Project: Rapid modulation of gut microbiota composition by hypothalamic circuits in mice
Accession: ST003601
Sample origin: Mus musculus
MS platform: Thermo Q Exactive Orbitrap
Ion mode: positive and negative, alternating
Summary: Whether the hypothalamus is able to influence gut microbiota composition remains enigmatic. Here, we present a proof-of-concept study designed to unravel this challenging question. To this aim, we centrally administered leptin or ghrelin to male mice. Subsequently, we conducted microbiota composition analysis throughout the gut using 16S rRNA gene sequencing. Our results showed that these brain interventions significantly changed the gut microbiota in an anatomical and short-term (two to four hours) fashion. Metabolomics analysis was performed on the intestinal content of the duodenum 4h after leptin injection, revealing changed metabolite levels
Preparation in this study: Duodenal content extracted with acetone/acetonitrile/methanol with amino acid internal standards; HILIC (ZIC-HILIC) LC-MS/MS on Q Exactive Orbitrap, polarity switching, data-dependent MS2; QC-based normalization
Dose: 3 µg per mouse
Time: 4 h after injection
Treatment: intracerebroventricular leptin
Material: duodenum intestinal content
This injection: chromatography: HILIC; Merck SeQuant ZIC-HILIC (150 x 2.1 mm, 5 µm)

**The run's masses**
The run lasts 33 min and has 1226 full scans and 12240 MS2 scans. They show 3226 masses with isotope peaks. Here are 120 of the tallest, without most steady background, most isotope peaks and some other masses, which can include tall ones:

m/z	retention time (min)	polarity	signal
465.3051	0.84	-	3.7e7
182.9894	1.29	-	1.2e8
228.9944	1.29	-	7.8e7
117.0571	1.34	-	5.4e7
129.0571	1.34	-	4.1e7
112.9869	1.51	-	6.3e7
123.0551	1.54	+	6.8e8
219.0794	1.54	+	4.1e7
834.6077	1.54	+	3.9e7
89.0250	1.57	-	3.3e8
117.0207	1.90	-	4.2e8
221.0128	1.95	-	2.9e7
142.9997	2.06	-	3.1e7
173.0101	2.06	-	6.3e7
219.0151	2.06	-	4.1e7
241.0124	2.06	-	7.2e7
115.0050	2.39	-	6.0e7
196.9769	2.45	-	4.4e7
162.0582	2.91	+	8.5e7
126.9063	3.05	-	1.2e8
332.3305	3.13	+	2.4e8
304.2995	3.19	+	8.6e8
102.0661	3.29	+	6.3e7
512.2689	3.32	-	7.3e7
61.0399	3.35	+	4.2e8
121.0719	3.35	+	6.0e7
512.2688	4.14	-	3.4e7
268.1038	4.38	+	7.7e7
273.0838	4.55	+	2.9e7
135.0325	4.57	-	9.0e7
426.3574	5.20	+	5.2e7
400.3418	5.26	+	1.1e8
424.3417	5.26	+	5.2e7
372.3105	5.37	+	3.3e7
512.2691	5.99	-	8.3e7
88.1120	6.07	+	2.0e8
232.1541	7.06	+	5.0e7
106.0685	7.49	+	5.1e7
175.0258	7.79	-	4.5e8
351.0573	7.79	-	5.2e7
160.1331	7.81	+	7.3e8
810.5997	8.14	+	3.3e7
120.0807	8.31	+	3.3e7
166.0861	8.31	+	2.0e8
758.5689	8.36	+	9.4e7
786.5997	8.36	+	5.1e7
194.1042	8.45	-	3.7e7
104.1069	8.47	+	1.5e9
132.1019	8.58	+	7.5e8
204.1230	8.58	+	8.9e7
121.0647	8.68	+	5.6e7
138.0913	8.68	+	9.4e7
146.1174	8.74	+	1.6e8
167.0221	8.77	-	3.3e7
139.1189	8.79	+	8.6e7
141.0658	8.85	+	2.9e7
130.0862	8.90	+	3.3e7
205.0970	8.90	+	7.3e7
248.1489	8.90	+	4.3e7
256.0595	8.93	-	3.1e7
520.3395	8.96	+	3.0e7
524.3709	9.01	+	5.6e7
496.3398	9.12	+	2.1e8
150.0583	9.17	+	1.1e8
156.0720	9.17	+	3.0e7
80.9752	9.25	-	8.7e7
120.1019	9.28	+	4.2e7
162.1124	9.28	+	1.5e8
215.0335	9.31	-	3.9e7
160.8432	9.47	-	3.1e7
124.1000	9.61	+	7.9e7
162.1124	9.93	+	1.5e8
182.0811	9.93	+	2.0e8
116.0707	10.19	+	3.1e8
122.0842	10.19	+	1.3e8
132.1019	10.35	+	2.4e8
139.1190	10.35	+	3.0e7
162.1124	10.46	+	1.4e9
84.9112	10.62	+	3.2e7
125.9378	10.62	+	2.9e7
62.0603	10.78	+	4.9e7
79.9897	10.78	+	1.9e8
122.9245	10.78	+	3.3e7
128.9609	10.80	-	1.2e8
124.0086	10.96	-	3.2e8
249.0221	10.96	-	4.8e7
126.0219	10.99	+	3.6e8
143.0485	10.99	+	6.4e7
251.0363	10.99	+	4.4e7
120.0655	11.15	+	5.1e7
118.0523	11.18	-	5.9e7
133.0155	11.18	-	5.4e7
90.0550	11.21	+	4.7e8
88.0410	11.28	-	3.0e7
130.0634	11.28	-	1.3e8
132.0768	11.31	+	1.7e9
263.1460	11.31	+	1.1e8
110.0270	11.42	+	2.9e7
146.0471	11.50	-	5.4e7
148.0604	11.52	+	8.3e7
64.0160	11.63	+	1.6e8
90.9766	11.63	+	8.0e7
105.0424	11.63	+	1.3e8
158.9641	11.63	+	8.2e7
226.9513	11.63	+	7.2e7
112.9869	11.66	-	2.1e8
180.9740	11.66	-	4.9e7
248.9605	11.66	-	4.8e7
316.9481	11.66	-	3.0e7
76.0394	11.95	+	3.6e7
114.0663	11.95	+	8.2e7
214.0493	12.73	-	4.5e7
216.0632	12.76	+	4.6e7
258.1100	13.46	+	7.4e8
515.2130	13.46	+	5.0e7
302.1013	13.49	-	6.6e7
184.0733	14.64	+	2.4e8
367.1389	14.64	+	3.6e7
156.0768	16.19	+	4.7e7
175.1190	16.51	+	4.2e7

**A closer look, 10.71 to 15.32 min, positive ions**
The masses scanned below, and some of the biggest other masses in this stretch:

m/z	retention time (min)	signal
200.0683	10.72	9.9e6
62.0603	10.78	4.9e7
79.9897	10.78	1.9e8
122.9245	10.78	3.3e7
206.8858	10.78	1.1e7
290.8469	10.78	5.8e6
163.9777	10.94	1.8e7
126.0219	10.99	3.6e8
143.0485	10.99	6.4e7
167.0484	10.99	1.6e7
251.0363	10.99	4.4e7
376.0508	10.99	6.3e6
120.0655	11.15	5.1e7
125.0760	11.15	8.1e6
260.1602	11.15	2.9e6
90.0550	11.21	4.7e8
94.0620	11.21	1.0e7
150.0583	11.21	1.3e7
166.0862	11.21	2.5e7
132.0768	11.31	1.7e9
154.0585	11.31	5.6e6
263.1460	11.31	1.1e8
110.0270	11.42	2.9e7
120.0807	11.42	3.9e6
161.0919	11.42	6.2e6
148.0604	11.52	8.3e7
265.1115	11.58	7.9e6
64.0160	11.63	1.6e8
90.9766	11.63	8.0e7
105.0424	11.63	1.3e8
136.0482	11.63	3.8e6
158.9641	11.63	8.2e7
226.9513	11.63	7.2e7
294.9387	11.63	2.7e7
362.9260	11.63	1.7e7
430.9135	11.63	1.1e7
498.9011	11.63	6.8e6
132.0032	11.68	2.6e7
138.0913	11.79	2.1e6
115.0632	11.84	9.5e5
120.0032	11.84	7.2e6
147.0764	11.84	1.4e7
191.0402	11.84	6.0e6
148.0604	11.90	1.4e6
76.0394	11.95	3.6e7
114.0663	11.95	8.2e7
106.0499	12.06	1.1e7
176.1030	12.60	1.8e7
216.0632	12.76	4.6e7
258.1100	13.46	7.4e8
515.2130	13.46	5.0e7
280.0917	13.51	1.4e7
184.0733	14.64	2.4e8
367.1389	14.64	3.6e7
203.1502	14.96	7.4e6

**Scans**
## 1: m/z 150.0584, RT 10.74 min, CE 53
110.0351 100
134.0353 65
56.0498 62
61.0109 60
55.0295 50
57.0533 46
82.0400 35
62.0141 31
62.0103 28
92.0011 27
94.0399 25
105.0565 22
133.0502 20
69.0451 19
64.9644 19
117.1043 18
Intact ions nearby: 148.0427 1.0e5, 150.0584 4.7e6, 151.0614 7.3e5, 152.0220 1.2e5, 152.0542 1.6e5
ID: Ion formula probably C5H12NO2S+. Much of the strong signal is not assigned to this ion.

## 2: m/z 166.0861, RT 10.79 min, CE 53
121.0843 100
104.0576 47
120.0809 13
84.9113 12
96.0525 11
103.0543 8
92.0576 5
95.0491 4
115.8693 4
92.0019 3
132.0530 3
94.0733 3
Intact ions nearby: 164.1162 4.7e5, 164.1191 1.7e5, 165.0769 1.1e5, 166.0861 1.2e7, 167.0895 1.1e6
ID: Ion formula C9H12NO2+; adduct and structure open. Much of the strong signal is not assigned to this ion.

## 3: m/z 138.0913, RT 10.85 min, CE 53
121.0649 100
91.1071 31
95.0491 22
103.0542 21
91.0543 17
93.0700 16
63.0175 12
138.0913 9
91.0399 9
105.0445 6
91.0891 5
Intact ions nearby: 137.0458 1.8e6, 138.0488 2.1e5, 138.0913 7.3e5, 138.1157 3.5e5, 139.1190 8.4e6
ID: Ion formula C8H12NO+; adduct and structure open. (p = 1.00). Class: Benzene and substituted derivatives.
Peak formulas, by exact mass: 138.0913: C8H12NO+ precursor | 121.0649: C8H9O+ (NH3 lost) | 103.0542: C8H7+ (H2O + NH3 lost) | 95.0491: C6H7O+ (C2H5N lost) | 93.0700: C7H9+ (CH3NO lost) | 91.0543: C7H7+ (CH5NO lost)

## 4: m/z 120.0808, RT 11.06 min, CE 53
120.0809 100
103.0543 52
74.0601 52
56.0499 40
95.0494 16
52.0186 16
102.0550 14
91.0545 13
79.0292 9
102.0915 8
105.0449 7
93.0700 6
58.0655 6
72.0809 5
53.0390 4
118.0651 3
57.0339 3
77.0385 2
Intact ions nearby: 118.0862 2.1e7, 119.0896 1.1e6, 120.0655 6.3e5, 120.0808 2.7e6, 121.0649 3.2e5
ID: Ion formula C8H10N+; adduct and structure open. (p = 1.00).
Peak formulas, by exact mass: 120.0809: C8H10N+ precursor | 103.0543: C8H7+ (NH3 lost) | 93.0700: C7H9+ (HCN lost) | 91.0545: C7H7+ (CH3N lost) | 77.0385: C6H5+ (C2H5N lost) | 56.0499: C3H6N+ (C5H4 lost) | 53.0390: C4H5+ (C4H5N lost) | 52.0186: C3H2N+ (C5H8 lost)

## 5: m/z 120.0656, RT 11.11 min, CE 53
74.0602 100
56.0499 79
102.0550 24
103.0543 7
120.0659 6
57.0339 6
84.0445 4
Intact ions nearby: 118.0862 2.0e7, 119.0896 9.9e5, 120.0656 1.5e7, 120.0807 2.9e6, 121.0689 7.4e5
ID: Ion C4H10NO3+, likely [M+H]+ of C4H9NO3; structure open. (p = 1.00). Class: Carboxylic acids and derivatives.
Peak formulas, by exact mass: 120.0659: C4H10NO3+ precursor | 102.0550: C4H8NO2+ (H2O lost) | 84.0445: C4H6NO+ (2 H2O lost) | 74.0602: C3H8NO+ (CH2O2 lost) | 57.0339: C3H5O+ (CH5NO2 lost) | 56.0499: C3H6N+ (CH2O2 + H2O lost)
Ranked candidates for C4H9NO3 [M+H]+: 16% threonine, CC(O)C(N)C(=O)O | 84% none of these

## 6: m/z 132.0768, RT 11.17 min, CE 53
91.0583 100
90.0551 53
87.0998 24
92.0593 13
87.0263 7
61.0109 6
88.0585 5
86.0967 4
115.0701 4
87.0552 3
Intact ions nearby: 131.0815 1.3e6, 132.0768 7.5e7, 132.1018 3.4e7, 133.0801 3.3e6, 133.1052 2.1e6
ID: Ion formula C4H10N3O2+; adduct and structure open. Much of the strong signal is not assigned to this ion.

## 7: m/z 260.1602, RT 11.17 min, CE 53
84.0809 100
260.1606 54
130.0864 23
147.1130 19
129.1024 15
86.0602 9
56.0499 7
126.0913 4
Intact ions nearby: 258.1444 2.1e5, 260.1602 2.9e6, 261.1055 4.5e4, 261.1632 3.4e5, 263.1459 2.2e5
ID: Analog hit: Alpha-Aspartyl-lysine | NCCCCC(NC(=O)C(N)CC(=O)O)C(=O)O | [M+H]+ | delta -1.9793 | +CH2 -O. So [M+H]+ of C11H21N3O4. The formula is firmer than the structure.
Peak formulas, by exact mass: 260.1606: C11H22N3O4+ precursor | 147.1130: C6H15N2O2+ | 130.0864: C6H12NO2+ | 129.1024: C6H13N2O+ | 126.0913: C7H12NO+ | 86.0602: C4H8NO+ | 84.0809: C5H10N+

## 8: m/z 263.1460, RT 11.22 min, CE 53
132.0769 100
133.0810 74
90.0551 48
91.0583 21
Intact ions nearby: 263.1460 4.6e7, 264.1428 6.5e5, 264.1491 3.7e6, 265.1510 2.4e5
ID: Comes out with scan 6, and together they fit one molecule, C4H9N3O2, as [M+H]+ there and [2M+H]+ here. That would make the ion C8H19N6O4+.
Peak formulas, by exact mass: 132.0769: C4H10N3O2+ | 90.0551: C3H8NO2+

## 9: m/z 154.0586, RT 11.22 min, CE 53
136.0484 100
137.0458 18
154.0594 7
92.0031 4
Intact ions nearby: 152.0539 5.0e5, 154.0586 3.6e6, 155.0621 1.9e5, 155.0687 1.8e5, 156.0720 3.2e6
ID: Comes out with scan 6, and together they fit one molecule, C4H9N3O2, as [M+H]+ there and [M+Na]+ here. The ion is then C4H9N3NaO2+.
Peak formulas, by exact mass: 154.0594: C4H9N3NaO2+ precursor | 136.0484: C4H7N3NaO+ (H2O lost)
Ranked candidates for C4H9N3O2 [M+Na]+: 28% Creatine, CN(CC(=O)O)C(=N)N | 5% 2-carbamimidamidopropanoic acid, CC(NC(=N)N)C(=O)O | 67% none of these

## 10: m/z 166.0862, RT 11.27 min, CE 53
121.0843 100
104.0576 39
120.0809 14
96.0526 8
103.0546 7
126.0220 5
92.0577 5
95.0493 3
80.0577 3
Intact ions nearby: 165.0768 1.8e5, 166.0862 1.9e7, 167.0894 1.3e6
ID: Ion formula C9H12NO2+; adduct and structure open. Much of the strong signal is not assigned to this ion.

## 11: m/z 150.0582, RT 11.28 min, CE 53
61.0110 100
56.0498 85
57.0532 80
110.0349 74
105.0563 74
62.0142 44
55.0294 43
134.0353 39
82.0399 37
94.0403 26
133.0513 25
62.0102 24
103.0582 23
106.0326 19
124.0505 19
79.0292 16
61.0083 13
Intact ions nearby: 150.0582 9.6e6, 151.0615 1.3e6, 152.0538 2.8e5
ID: [M+H]+ of C5H11NO2S, probably Methionine, CSCCC(N)C(=O)O. Much of the strong signal is not assigned to this ion.

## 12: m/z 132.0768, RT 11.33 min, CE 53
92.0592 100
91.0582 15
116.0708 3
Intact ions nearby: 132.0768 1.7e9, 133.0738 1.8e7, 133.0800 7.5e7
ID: Elutes with scan 9, and together they fit one molecule, C4H9N3O2, as [M+Na]+ there and [M+H]+ here. So this ion is probably C4H10N3O2+.

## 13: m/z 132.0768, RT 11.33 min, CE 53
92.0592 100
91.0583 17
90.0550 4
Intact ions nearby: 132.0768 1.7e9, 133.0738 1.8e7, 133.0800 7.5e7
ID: Elutes with scan 9, and the two masses fit one molecule, C4H9N3O2, as [M+Na]+ there and [M+H]+ here. The ion is then C4H10N3O2+.

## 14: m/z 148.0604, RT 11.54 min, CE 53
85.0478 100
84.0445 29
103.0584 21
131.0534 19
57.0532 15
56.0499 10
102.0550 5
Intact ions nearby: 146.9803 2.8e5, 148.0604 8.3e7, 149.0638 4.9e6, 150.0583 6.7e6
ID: Ion formula C5H10NO4+; adduct and structure open. Much of the strong signal is not assigned to this ion.

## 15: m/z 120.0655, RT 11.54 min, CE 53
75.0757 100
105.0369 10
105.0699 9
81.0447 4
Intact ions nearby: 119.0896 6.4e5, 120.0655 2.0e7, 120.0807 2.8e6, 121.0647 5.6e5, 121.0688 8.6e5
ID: Ion formula probably C4H10NO3+. Much of the strong signal is not assigned to this ion.

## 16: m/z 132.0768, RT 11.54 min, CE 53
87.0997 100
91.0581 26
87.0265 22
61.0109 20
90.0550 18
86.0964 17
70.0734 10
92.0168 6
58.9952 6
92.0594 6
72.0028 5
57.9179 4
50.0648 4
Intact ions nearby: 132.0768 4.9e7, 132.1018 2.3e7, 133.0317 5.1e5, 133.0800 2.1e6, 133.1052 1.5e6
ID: This mass peaks at the same time as that of scan 9, and the two masses fit one molecule, C4H9N3O2, as [M+Na]+ there and [M+H]+ here. So this ion is probably C4H10N3O2+.

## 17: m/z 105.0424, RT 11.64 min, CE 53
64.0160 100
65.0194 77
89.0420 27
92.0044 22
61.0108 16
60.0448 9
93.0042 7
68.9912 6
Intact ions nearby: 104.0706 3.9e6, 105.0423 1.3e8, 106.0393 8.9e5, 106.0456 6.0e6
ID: Ion formula C4H6N2Na+; adduct and structure open. Another ion of the same compound would help confirm this. Much of the strong signal is not assigned to this ion.

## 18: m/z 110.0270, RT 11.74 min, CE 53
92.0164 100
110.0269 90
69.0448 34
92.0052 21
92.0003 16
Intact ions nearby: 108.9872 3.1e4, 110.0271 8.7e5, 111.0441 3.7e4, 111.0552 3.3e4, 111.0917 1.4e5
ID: Ion C2H8NO2S+, likely [M+H]+ of C2H7NO2S; structure open. (p = 0.97).
Peak formulas, by exact mass: 110.0269: C2H8NO2S+ precursor | 92.0164: C2H6NOS+ (H2O lost)
Ranked candidates for C2H7NO2S [M+H]+: 21% Hypotaurine, NCCS(=O)O | 79% none of these

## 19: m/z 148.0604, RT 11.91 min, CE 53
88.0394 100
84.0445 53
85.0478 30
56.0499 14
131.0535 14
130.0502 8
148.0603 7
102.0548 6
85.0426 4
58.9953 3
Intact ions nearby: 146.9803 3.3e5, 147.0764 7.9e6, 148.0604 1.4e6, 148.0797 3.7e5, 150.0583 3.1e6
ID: Ion C5H10NO4+, likely [M+H]+ of C5H9NO4; structure open. (p = 0.96). Class: Carboxylic acids and derivatives.
Peak formulas, by exact mass: 148.0603: C5H10NO4+ precursor | 130.0502: C5H8NO3+ (H2O lost) | 102.0548: C4H8NO2+ (CH2O2 lost) | 88.0394: C3H6NO2+ (C2H4O2 lost) | 84.0445: C4H6NO+ (CH2O2 + H2O lost) | 56.0499: C3H6N+ (C2H4O4 lost)
Ranked candidates for C5H9NO4 [M+H]+: 33% glutamic acid, NC(CCC(=O)O)C(=O)O | 8% CC(N)(CC(=O)O)C(=O)O | 7% 3-Aminopentanedioic acid, NC(CC(=O)O)CC(=O)O | 3% N-methyl-d-aspartic acid, CNC(CC(=O)O)C(=O)O | 49% none of these

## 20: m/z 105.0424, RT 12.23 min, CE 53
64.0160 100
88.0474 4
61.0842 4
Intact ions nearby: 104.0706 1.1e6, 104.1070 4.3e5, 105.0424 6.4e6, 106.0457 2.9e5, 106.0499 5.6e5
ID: Ion formula probably C4H6N2Na+. Another ion of the same compound would help confirm this. (p = 0.85).
Peak formulas, by exact mass: 64.0160: C2H3NNa+ (C2H3N lost)

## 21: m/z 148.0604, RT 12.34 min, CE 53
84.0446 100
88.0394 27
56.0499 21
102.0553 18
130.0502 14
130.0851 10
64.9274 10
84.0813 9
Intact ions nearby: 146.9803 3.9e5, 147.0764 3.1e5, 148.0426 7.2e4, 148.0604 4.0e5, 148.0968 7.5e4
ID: Ion C5H10NO4+, likely [M+H]+ of C5H9NO4; structure open. (p = 0.97). Class: Carboxylic acids and derivatives.
Peak formulas, by exact mass: 130.0502: C5H8NO3+ (H2O lost) | 102.0553: C4H8NO2+ (CH2O2 lost) | 88.0394: C3H6NO2+ (C2H4O2 lost) | 84.0446: C4H6NO+ (CH2O2 + H2O lost) | 56.0499: C3H6N+ (C2H4O4 lost)
Ranked candidates for C5H9NO4 [M+H]+: 25% glutamic acid, NC(CCC(=O)O)C(=O)O | 8% CC(N)(CC(=O)O)C(=O)O | 7% 3-Aminopentanedioic acid, NC(CC(=O)O)CC(=O)O | 3% N-methyl-d-aspartic acid, CNC(CC(=O)O)C(=O)O | 57% none of these

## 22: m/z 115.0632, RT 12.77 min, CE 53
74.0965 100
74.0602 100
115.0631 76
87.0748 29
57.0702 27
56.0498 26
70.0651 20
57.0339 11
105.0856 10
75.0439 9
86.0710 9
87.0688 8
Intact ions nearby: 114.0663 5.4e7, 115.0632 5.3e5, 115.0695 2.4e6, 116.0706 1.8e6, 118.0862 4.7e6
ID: By mass alone: 75.0439 C3H7O2+, 74.0602 C3H8NO+, 70.0651 C4H8N+, 57.0702 C4H9+, 57.0339 C3H5O+, 56.0498 C3H6N+. No formula scored well. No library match. The spectrum may be mixed.

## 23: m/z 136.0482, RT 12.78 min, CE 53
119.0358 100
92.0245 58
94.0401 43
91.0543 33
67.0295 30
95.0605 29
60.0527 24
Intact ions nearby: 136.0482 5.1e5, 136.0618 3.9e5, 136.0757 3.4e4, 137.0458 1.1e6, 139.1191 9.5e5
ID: Ion formula C4H7N3NaO+; adduct and structure open. Another ion of the same compound would help confirm this.

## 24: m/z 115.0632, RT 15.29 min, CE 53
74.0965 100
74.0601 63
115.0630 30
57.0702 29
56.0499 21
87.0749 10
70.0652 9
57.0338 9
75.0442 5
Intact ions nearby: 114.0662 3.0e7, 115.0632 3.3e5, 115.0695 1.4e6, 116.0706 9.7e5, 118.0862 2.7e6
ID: By mass alone: 75.0442 C3H7O2+, 74.0601 C3H8NO+, 70.0652 C4H8N+, 57.0702 C4H9+, 57.0338 C3H5O+, 56.0499 C3H6N+. No formula scored well. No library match. The spectrum may be mixed.

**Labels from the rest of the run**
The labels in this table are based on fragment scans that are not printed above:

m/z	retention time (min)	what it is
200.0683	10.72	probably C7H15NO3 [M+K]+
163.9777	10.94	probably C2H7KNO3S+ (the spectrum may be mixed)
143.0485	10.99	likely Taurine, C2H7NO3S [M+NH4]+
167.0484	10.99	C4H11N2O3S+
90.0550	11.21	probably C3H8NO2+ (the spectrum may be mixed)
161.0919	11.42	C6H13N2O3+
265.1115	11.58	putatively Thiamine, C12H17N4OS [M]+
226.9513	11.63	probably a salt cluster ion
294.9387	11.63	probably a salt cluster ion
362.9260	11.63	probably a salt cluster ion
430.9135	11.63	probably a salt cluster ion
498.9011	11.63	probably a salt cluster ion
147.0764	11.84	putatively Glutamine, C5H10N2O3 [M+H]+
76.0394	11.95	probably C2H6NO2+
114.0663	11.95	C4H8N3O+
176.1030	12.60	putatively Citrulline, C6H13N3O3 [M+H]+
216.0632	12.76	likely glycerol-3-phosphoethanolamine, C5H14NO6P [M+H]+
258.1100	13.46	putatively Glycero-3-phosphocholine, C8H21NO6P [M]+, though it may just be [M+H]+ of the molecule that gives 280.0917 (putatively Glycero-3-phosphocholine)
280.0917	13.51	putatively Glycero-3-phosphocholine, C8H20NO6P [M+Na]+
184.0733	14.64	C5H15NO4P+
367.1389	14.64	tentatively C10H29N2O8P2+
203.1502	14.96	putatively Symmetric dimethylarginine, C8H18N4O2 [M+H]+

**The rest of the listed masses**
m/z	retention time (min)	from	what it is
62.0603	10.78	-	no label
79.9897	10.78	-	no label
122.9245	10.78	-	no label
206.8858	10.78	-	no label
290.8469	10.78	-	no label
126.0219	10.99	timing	probably [M+H]+ of the molecule that gives 143.0485 (likely Taurine)
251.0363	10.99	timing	probably [2M+H]+ of the molecule that gives 143.0485 (likely Taurine)
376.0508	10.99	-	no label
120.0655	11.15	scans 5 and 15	probably C4H9NO3 [M+H]+
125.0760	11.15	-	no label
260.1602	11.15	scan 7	probably C11H21N3O4 [M+H]+
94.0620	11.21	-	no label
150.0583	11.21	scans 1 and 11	likely Methionine, C5H11NO2S [M+H]+ (the spectrum may be mixed)
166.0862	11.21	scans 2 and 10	probably C9H12NO2+ (the spectrum may be mixed)
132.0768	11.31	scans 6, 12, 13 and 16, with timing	probably [M+H]+ of the molecule that gives 154.0585 (C4H9N3O2)
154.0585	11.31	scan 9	probably C4H9N3O2 [M+Na]+
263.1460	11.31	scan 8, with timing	probably [2M+H]+ of the molecule that gives 154.0585 (C4H9N3O2)
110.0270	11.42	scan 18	probably C2H7NO2S [M+H]+
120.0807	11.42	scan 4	C8H10N+
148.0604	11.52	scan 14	probably C5H10NO4+ (the spectrum may be mixed)
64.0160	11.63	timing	probably an in-source fragment of the molecule that gives 105.0424 (C4H6N2Na+)
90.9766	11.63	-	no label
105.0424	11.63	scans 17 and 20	probably C4H6N2Na+ (the spectrum may be mixed)
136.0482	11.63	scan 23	probably C4H7N3NaO+
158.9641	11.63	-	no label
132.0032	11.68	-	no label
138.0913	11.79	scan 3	C8H12NO+
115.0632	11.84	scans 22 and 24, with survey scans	probably an isotope peak of 114.0663
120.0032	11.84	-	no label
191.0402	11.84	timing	probably [M+2Na-H]+ of the molecule that gives 147.0764 (putatively Glutamine)
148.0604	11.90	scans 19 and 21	probably C5H9NO4 [M+H]+
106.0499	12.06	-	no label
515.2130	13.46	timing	probably [2M+H]+ of the molecule that gives 280.0917 (putatively Glycero-3-phosphocholine)

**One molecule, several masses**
- At 10.99 min, 3 masses probably come from one molecule, likely Taurine (C2H7NO3S): 143.0485 [M+NH4]+, 126.0219 [M+H]+ and 251.0363 [2M+H]+.
- At 11.31 min, 3 masses probably come from one molecule, C4H9N3O2: 154.0585 [M+Na]+, 132.0768 [M+H]+ and 263.1460 [2M+H]+.
- At 11.84 min, 2 masses probably come from one molecule, putatively Glutamine (C5H10N2O3): 147.0764 [M+H]+ and 191.0402 [M+2Na-H]+.
- At 13.51 min, 2 masses probably come from one molecule, putatively Glycero-3-phosphocholine (C8H20NO6P): 280.0917 [M+Na]+ and 515.2130 [2M+H]+.